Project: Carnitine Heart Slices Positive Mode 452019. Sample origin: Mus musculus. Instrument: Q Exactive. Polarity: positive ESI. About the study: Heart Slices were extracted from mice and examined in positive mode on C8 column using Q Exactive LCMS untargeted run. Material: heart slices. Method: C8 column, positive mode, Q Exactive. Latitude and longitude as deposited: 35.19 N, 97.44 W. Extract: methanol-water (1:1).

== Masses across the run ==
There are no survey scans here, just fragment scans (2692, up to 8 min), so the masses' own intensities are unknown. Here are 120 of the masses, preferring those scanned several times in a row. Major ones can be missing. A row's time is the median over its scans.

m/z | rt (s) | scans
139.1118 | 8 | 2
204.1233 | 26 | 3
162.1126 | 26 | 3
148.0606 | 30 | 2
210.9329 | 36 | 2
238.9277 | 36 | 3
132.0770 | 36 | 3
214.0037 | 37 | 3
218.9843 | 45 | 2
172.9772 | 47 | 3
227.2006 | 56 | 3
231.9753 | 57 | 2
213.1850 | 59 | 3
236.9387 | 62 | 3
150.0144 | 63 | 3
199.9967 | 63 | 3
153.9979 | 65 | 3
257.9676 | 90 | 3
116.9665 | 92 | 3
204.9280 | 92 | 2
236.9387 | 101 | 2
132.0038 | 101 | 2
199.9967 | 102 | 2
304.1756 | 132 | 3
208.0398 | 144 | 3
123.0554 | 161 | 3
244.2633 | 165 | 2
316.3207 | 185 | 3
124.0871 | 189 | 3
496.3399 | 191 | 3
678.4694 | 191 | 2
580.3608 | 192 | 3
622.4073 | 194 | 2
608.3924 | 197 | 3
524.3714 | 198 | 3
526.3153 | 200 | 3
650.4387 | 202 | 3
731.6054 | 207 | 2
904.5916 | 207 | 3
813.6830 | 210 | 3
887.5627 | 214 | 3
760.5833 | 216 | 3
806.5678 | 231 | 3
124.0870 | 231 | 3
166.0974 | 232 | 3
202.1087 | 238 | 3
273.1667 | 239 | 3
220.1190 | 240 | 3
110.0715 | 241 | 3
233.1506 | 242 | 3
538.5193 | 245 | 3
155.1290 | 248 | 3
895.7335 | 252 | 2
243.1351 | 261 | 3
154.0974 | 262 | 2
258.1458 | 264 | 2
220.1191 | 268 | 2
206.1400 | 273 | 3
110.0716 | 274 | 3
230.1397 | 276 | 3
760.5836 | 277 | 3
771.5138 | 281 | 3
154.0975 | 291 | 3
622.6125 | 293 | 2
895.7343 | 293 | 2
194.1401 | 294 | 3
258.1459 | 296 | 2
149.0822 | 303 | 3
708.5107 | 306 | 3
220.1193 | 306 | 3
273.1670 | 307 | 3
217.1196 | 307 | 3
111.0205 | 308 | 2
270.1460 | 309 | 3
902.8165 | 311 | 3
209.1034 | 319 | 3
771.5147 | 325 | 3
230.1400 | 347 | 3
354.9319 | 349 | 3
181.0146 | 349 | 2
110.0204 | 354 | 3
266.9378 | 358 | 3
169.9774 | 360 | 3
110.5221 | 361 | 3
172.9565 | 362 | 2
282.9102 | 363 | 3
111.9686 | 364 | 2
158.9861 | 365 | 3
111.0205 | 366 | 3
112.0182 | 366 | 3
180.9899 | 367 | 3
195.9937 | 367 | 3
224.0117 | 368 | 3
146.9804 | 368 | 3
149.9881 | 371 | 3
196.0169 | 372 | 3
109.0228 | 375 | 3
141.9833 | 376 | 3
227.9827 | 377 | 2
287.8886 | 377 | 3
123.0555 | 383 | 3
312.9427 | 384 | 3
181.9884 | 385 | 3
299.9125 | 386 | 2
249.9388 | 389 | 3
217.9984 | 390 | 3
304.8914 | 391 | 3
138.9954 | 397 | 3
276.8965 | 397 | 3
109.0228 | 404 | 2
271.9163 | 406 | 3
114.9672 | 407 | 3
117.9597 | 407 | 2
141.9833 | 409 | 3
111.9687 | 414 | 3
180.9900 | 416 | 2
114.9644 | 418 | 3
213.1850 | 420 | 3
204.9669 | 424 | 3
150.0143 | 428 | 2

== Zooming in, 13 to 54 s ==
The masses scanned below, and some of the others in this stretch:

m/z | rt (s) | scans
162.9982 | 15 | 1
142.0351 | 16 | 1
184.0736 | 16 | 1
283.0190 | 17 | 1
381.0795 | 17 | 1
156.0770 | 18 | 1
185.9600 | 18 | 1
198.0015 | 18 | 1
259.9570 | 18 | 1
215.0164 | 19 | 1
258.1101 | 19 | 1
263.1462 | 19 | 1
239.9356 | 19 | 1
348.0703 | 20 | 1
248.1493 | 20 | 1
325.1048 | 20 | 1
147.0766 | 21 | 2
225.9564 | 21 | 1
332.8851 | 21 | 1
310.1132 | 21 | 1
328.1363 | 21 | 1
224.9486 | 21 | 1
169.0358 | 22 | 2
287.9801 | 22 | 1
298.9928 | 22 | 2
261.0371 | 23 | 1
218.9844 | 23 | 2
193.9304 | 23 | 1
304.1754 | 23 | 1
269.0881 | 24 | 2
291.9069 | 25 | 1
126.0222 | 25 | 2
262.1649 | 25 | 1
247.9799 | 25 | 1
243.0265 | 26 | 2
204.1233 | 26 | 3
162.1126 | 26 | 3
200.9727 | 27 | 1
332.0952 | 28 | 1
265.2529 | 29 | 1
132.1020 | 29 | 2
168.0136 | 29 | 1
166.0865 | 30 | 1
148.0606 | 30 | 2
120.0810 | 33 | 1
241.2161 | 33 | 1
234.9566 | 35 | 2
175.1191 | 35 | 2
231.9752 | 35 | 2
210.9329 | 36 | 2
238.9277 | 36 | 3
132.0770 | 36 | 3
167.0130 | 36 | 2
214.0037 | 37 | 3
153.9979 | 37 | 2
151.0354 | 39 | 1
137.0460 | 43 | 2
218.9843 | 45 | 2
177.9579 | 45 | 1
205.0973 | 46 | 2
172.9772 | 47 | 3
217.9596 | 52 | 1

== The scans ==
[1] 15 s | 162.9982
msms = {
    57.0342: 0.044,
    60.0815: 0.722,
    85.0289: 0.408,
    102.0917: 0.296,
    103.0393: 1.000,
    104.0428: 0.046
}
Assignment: Reads as inorganic or metal-containing ion. A better scan would help confirm this.

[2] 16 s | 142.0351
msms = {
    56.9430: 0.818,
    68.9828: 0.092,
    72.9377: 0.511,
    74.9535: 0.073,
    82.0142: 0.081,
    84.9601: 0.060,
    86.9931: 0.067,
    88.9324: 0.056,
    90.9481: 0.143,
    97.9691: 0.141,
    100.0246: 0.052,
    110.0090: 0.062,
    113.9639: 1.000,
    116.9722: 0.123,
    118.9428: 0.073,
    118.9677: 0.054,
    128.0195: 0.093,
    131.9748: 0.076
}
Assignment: Reads as inorganic or metal-containing ion. A better scan would help confirm this.

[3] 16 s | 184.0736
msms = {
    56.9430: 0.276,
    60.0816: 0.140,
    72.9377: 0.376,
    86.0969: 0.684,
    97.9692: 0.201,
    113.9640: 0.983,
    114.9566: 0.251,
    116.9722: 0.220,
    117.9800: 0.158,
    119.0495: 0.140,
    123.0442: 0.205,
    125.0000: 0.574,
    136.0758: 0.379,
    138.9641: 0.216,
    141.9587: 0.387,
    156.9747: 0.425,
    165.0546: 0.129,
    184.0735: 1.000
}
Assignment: Ion formula C5H15NO4P+; adduct and structure open. Some main peaks are unassigned, so the spectrum may be mixed.

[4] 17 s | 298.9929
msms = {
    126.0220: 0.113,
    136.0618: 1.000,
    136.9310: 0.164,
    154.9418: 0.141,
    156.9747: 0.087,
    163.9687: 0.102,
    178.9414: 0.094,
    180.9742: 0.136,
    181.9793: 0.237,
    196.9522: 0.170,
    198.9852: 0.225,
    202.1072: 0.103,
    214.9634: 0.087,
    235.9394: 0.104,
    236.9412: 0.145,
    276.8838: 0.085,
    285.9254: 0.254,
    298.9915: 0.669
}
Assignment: No confident match or formula.

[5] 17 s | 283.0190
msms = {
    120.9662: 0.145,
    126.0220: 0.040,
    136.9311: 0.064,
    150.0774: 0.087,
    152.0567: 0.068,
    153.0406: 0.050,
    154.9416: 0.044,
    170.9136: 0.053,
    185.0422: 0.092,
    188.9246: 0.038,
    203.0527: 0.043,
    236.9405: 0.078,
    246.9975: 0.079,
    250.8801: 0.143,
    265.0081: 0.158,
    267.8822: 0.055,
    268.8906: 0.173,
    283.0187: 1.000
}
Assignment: Precursor loses HPO3 to 203.0527, H3PO4 to 185.0422, C6H10O5 to 120.9662.

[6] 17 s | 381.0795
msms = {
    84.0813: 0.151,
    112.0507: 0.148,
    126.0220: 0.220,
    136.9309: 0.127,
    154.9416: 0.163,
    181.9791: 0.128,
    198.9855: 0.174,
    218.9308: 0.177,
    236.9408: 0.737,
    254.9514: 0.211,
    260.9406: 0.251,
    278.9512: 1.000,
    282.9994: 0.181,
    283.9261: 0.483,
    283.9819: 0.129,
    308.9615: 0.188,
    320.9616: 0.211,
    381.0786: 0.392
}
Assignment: Reads as inorganic or metal-containing ion.

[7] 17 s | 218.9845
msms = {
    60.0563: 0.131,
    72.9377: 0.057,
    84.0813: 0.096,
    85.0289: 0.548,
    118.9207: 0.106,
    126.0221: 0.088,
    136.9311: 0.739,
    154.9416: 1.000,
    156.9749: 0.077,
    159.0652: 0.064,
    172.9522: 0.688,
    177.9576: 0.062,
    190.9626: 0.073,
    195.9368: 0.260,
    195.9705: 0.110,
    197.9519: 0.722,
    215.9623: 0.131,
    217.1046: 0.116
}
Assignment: Reads as inorganic or metal-containing ion. A better scan would help confirm this.

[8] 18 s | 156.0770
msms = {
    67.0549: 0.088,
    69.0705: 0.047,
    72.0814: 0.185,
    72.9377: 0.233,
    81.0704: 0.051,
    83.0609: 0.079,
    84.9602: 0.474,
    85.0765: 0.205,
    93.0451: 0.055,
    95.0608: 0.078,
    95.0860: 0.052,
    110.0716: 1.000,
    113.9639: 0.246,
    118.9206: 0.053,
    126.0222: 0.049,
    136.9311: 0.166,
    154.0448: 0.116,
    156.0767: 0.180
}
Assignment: [M+H]+ of C6H9N3O2; best candidate, uncertain: histidine, NC(Cc1c[nH]cn1)C(=O)O. Likely class: Carboxylic acids and derivatives.
Chance of each structure for C6H9N3O2 [M+H]+: histidine, NC(Cc1c[nH]cn1)C(=O)O (0.51); none of these (0.49)
Fragment ions: 67.0549 C5H7+ (loss of CH3N3O2); 69.0705 C5H9+ (loss of CHN3O2); 72.0814 C4H10N+ (loss of C2N2O2); 83.0609 C4H7N2+ (loss of C2H3NO2); 85.0765 C4H9N2+ (loss of C2HNO2); 93.0451 C5H5N2+ (loss of CH5NO2); 95.0608 C5H7N2+ (loss of CH3NO2); 110.0716 C5H8N3+ (loss of CH2O2); 156.0767 precursor

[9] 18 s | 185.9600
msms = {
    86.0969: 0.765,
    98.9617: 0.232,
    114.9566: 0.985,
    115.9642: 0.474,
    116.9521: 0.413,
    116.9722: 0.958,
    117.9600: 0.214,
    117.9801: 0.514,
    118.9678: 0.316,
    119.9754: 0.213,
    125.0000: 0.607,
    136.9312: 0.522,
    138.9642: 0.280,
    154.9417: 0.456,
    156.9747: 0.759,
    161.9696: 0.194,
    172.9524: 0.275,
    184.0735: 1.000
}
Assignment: Reads as inorganic or metal-containing ion.

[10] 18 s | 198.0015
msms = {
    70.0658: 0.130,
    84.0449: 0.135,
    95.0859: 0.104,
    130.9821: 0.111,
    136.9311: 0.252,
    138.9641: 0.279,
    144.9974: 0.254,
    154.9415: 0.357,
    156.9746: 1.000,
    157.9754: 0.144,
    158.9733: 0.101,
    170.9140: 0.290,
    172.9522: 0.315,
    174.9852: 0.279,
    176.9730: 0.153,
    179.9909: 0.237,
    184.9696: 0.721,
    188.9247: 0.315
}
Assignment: Reads as inorganic or metal-containing ion.

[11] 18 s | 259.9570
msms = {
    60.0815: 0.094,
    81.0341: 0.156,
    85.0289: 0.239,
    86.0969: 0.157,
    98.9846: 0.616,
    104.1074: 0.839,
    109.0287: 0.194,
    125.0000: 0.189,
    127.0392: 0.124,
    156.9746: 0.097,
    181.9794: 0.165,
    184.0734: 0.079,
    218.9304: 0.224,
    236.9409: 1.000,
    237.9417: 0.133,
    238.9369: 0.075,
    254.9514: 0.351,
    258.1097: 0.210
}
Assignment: Unknown.

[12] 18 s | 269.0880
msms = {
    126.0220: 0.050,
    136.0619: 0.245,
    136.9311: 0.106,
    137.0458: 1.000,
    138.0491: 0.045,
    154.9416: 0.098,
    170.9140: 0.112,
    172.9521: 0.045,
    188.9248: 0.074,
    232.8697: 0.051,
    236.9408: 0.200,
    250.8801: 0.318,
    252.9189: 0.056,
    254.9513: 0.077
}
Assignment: [M+H]+ of C10H12N4O5; a weak lead is Inosine, O=c1nc[nH]c2c1ncn2C1OC(CO)C(O)C1O or something close to it.
Chance of each structure for C10H12N4O5 [M+H]+: Inosine, O=c1nc[nH]c2c1ncn2C1OC(CO)C(O)C1O (0.29); Allopurinol riboside, OCC1OC(n2ncc3c(O)ncnc32)C(O)C1O (0.19); none of these (0.52)
Fragment ions: 136.0619 C4H10NO4+; 137.0458 C5H5N4O+

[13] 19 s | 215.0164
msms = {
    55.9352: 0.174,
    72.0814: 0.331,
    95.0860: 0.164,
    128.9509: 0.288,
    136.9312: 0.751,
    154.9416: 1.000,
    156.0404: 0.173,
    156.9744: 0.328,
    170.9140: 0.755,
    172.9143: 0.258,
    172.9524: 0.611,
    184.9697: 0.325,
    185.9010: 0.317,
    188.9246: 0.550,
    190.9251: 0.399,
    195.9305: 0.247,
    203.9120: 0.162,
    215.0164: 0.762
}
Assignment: Unknown.

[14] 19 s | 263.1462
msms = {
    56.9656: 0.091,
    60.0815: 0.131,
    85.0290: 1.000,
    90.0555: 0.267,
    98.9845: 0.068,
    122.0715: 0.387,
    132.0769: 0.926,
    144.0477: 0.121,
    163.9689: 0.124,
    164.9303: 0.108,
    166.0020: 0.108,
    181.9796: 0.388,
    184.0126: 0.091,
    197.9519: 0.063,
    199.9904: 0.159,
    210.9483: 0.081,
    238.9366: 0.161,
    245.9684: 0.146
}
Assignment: [2M+H]+ of C4H9N3O2; best candidate, uncertain: Creatine, CN(CC(=O)O)C(=N)N. This ion alone may not settle the call.
Fragment ions: 60.0815 C3H10N+; 85.0290 C4H5O2+; 90.0555 C3H8NO2+; 122.0715 C6H8N3+; 132.0769 C4H10N3O2+

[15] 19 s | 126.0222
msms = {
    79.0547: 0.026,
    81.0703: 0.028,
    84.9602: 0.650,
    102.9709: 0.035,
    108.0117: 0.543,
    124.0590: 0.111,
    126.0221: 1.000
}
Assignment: Ion formula C2H8NO3S+; adduct and structure open.

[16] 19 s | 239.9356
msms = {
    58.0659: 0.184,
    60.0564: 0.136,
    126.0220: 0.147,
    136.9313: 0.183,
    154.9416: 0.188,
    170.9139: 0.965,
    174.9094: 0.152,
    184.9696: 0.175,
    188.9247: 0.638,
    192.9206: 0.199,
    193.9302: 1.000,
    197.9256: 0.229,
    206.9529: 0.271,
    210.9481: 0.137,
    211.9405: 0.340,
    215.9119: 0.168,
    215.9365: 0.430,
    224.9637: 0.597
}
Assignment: Reads as inorganic or metal-containing ion.

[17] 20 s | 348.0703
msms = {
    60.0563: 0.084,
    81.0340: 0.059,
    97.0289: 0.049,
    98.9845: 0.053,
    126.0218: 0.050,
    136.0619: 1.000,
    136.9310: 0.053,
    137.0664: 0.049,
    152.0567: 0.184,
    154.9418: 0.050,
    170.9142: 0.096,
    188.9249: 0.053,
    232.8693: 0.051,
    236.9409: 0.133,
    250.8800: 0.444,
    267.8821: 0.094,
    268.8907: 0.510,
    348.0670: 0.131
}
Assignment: Likely formula C10H14N5O7P ([M+H]+, ion C10H15N5O7P+). A better scan would help confirm this.
Chance of each structure for C10H14N5O7P [M+H]+: 2'-Adenylic acid, Nc1ncnc2c1ncn2C1OC(CO)C(O)C1OP(=O)(O)O (0.42); 3'-AMP, Nc1ncnc2c1ncn2C1OC(CO)C(OP(=O)(O)O)C1O (0.17); adenosine 5'-monophosphate, Nc1ncnc2c1ncn2C1OC(COP(=O)(O)O)C(O)C1O (0.03); none of these (0.38)
Fragment ions: 81.0340 C5H5O+; 97.0289 C5H5O2+; 98.9845 H4O4P+

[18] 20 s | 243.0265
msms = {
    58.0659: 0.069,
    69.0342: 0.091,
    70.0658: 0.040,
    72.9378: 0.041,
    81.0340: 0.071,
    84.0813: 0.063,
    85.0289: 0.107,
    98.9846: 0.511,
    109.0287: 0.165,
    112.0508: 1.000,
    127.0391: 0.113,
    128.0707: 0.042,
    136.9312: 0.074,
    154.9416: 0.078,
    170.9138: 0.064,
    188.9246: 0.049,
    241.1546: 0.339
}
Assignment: Ion formula C6H12O8P+; adduct and structure open. This ion alone may not settle the call.

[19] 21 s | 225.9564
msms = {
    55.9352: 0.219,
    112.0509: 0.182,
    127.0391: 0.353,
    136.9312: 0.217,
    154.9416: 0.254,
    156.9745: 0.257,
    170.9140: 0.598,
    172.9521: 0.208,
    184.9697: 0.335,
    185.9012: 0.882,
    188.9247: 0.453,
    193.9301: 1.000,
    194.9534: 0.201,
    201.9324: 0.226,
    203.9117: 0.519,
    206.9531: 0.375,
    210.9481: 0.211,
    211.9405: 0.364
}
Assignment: Reads as inorganic or metal-containing ion.

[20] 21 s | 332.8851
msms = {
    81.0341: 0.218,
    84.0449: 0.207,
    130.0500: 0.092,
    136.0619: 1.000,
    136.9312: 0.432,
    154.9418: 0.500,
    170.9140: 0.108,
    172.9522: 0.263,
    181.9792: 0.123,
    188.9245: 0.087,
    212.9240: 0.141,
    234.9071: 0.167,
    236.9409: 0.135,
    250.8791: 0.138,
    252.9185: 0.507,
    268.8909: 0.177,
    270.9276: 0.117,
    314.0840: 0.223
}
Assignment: Reads as inorganic or metal-containing ion.

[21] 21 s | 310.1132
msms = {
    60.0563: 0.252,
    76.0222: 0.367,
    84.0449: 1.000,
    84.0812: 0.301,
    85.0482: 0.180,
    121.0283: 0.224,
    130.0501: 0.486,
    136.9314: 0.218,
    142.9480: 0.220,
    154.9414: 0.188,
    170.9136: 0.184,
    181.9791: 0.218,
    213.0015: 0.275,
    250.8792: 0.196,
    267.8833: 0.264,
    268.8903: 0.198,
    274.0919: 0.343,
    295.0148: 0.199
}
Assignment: [M+H]+ of C11H19NO9; a weak lead is N-acetylneuraminate, CC(=O)NC1C(O)CC(O)(C(=O)O)OC1C(O)C(O)CO or something close to it.

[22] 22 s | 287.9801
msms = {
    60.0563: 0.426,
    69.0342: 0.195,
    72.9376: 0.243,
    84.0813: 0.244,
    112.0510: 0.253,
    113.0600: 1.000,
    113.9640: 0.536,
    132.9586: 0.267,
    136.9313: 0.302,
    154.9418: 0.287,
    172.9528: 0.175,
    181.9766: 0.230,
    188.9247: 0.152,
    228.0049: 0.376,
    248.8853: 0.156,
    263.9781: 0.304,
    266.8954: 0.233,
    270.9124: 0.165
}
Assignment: Reads as inorganic or metal-containing ion. A better scan would help confirm this.

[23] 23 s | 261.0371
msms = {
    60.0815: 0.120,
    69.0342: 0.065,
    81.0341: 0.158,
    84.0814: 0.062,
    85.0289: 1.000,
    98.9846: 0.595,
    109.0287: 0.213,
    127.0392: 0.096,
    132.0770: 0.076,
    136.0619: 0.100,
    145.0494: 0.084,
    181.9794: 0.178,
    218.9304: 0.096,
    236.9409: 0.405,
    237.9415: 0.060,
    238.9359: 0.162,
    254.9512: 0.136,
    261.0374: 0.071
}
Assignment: Likely formula C6H13O9P ([M+H]+, ion C6H14O9P+).
Fragment ions: 69.0342 C4H5O+; 81.0341 C5H5O+; 85.0289 C4H5O2+; 98.9846 H4O4P+; 109.0287 C6H5O2+; 127.0392 C6H7O3+; 261.0374 precursor

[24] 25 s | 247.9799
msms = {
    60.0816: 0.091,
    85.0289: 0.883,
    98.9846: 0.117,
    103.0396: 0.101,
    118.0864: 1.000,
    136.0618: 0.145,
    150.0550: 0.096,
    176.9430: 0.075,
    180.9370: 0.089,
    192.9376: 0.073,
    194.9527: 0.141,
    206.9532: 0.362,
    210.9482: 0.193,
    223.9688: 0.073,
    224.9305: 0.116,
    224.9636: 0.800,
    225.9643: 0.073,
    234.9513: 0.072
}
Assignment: No annotation.

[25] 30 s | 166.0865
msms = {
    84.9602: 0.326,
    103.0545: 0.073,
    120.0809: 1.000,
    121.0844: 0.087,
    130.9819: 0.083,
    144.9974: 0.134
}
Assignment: Ion formula C9H12NO2+; adduct and structure open. Possibly formed in the source.
Fragment ions: 103.0545 C8H7+ (loss of CH5NO2); 120.0809 C8H10N+ (loss of CH2O2)

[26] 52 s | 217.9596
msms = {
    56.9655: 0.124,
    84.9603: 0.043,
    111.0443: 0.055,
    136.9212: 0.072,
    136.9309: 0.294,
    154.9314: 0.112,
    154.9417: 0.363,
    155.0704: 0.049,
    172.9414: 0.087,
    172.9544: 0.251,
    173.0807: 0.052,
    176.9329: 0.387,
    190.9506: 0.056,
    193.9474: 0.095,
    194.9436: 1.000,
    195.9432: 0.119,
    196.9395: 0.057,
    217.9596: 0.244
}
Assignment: Reads as inorganic or metal-containing ion.

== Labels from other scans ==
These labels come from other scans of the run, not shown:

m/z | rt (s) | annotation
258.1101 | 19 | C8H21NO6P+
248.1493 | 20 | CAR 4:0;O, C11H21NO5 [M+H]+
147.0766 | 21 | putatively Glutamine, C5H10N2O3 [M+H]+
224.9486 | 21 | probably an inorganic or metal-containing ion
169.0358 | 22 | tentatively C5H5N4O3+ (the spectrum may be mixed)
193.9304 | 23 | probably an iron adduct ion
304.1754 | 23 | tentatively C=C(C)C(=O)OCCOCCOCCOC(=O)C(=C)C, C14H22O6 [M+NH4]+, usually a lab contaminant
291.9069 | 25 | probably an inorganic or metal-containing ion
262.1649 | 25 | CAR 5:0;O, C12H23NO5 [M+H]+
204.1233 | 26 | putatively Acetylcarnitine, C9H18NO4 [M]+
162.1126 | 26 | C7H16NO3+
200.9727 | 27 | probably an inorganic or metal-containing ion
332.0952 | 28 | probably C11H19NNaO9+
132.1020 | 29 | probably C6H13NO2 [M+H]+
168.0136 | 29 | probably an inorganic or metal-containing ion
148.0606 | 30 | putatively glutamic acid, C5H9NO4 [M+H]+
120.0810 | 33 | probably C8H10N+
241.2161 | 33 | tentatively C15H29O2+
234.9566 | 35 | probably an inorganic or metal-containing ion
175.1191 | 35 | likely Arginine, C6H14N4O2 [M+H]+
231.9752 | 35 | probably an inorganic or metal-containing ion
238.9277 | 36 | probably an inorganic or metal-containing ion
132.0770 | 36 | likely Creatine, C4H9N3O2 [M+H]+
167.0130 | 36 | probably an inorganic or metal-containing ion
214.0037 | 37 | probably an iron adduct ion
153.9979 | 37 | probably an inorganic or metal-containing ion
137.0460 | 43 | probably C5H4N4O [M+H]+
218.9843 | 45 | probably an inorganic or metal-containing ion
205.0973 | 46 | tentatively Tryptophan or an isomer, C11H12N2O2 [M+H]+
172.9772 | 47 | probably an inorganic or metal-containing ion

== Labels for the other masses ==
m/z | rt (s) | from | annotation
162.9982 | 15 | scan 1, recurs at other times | probably an inorganic or metal-containing ion (perhaps background, or a peak's tail)
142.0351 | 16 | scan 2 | probably an inorganic or metal-containing ion
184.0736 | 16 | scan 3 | probably C5H15NO4P+ (the spectrum may be mixed)
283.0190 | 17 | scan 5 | unknown
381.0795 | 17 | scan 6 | probably an inorganic or metal-containing ion
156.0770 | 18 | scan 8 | tentatively histidine, C6H9N3O2 [M+H]+
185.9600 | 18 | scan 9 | probably an inorganic or metal-containing ion
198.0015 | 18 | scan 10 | probably an inorganic or metal-containing ion
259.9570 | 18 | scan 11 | unknown
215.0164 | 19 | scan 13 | unknown
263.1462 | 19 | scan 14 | tentatively Creatine, C4H9N3O2 [2M+H]+
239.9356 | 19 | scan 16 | probably an inorganic or metal-containing ion
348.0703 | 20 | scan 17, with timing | probably C10H14N5O7P [M+H]+, though it may just be [M+K]+ of the molecule that gives 310.1132 (tentatively N-acetylneuraminate or an isomer)
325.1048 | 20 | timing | probably [M+K]+ of the molecule that gives 304.1754 (tentatively C=C(C)C(=O)OCCOCCOCCOC(=O)C(=C)C), usually a lab contaminant
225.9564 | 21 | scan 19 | probably an inorganic or metal-containing ion
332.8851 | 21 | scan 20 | probably an inorganic or metal-containing ion
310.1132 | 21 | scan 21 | tentatively N-acetylneuraminate or an isomer, C11H19NO9 [M+H]+
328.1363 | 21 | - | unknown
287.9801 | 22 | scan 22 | probably an inorganic or metal-containing ion
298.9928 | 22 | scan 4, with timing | probably [M+K]+ of the molecule that gives 261.0371 (C6H13O9P)
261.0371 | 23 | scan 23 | probably C6H13O9P [M+H]+
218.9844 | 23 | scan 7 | probably an inorganic or metal-containing ion
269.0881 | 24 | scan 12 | tentatively Inosine or an isomer, C10H12N4O5 [M+H]+
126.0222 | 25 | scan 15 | probably C2H8NO3S+
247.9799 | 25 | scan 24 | unknown
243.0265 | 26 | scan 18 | probably C6H12O8P+
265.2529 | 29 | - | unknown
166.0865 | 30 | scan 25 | C9H12NO2+
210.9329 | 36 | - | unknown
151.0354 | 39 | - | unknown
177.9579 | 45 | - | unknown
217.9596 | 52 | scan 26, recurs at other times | probably an inorganic or metal-containing ion (perhaps background, or a peak's tail)

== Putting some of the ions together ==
- At 23 s, 2 masses probably come from one molecule, C6H13O9P: 261.0371 [M+H]+ and 298.9928 [M+K]+.
- At 23 s, 2 masses probably come from one molecule, tentatively C=C(C)C(=O)OCCOCCOCCOC(=O)C(=C)C (C14H22O6), usually a lab contaminant: 304.1754 [M+NH4]+ and 325.1048 [M+K]+.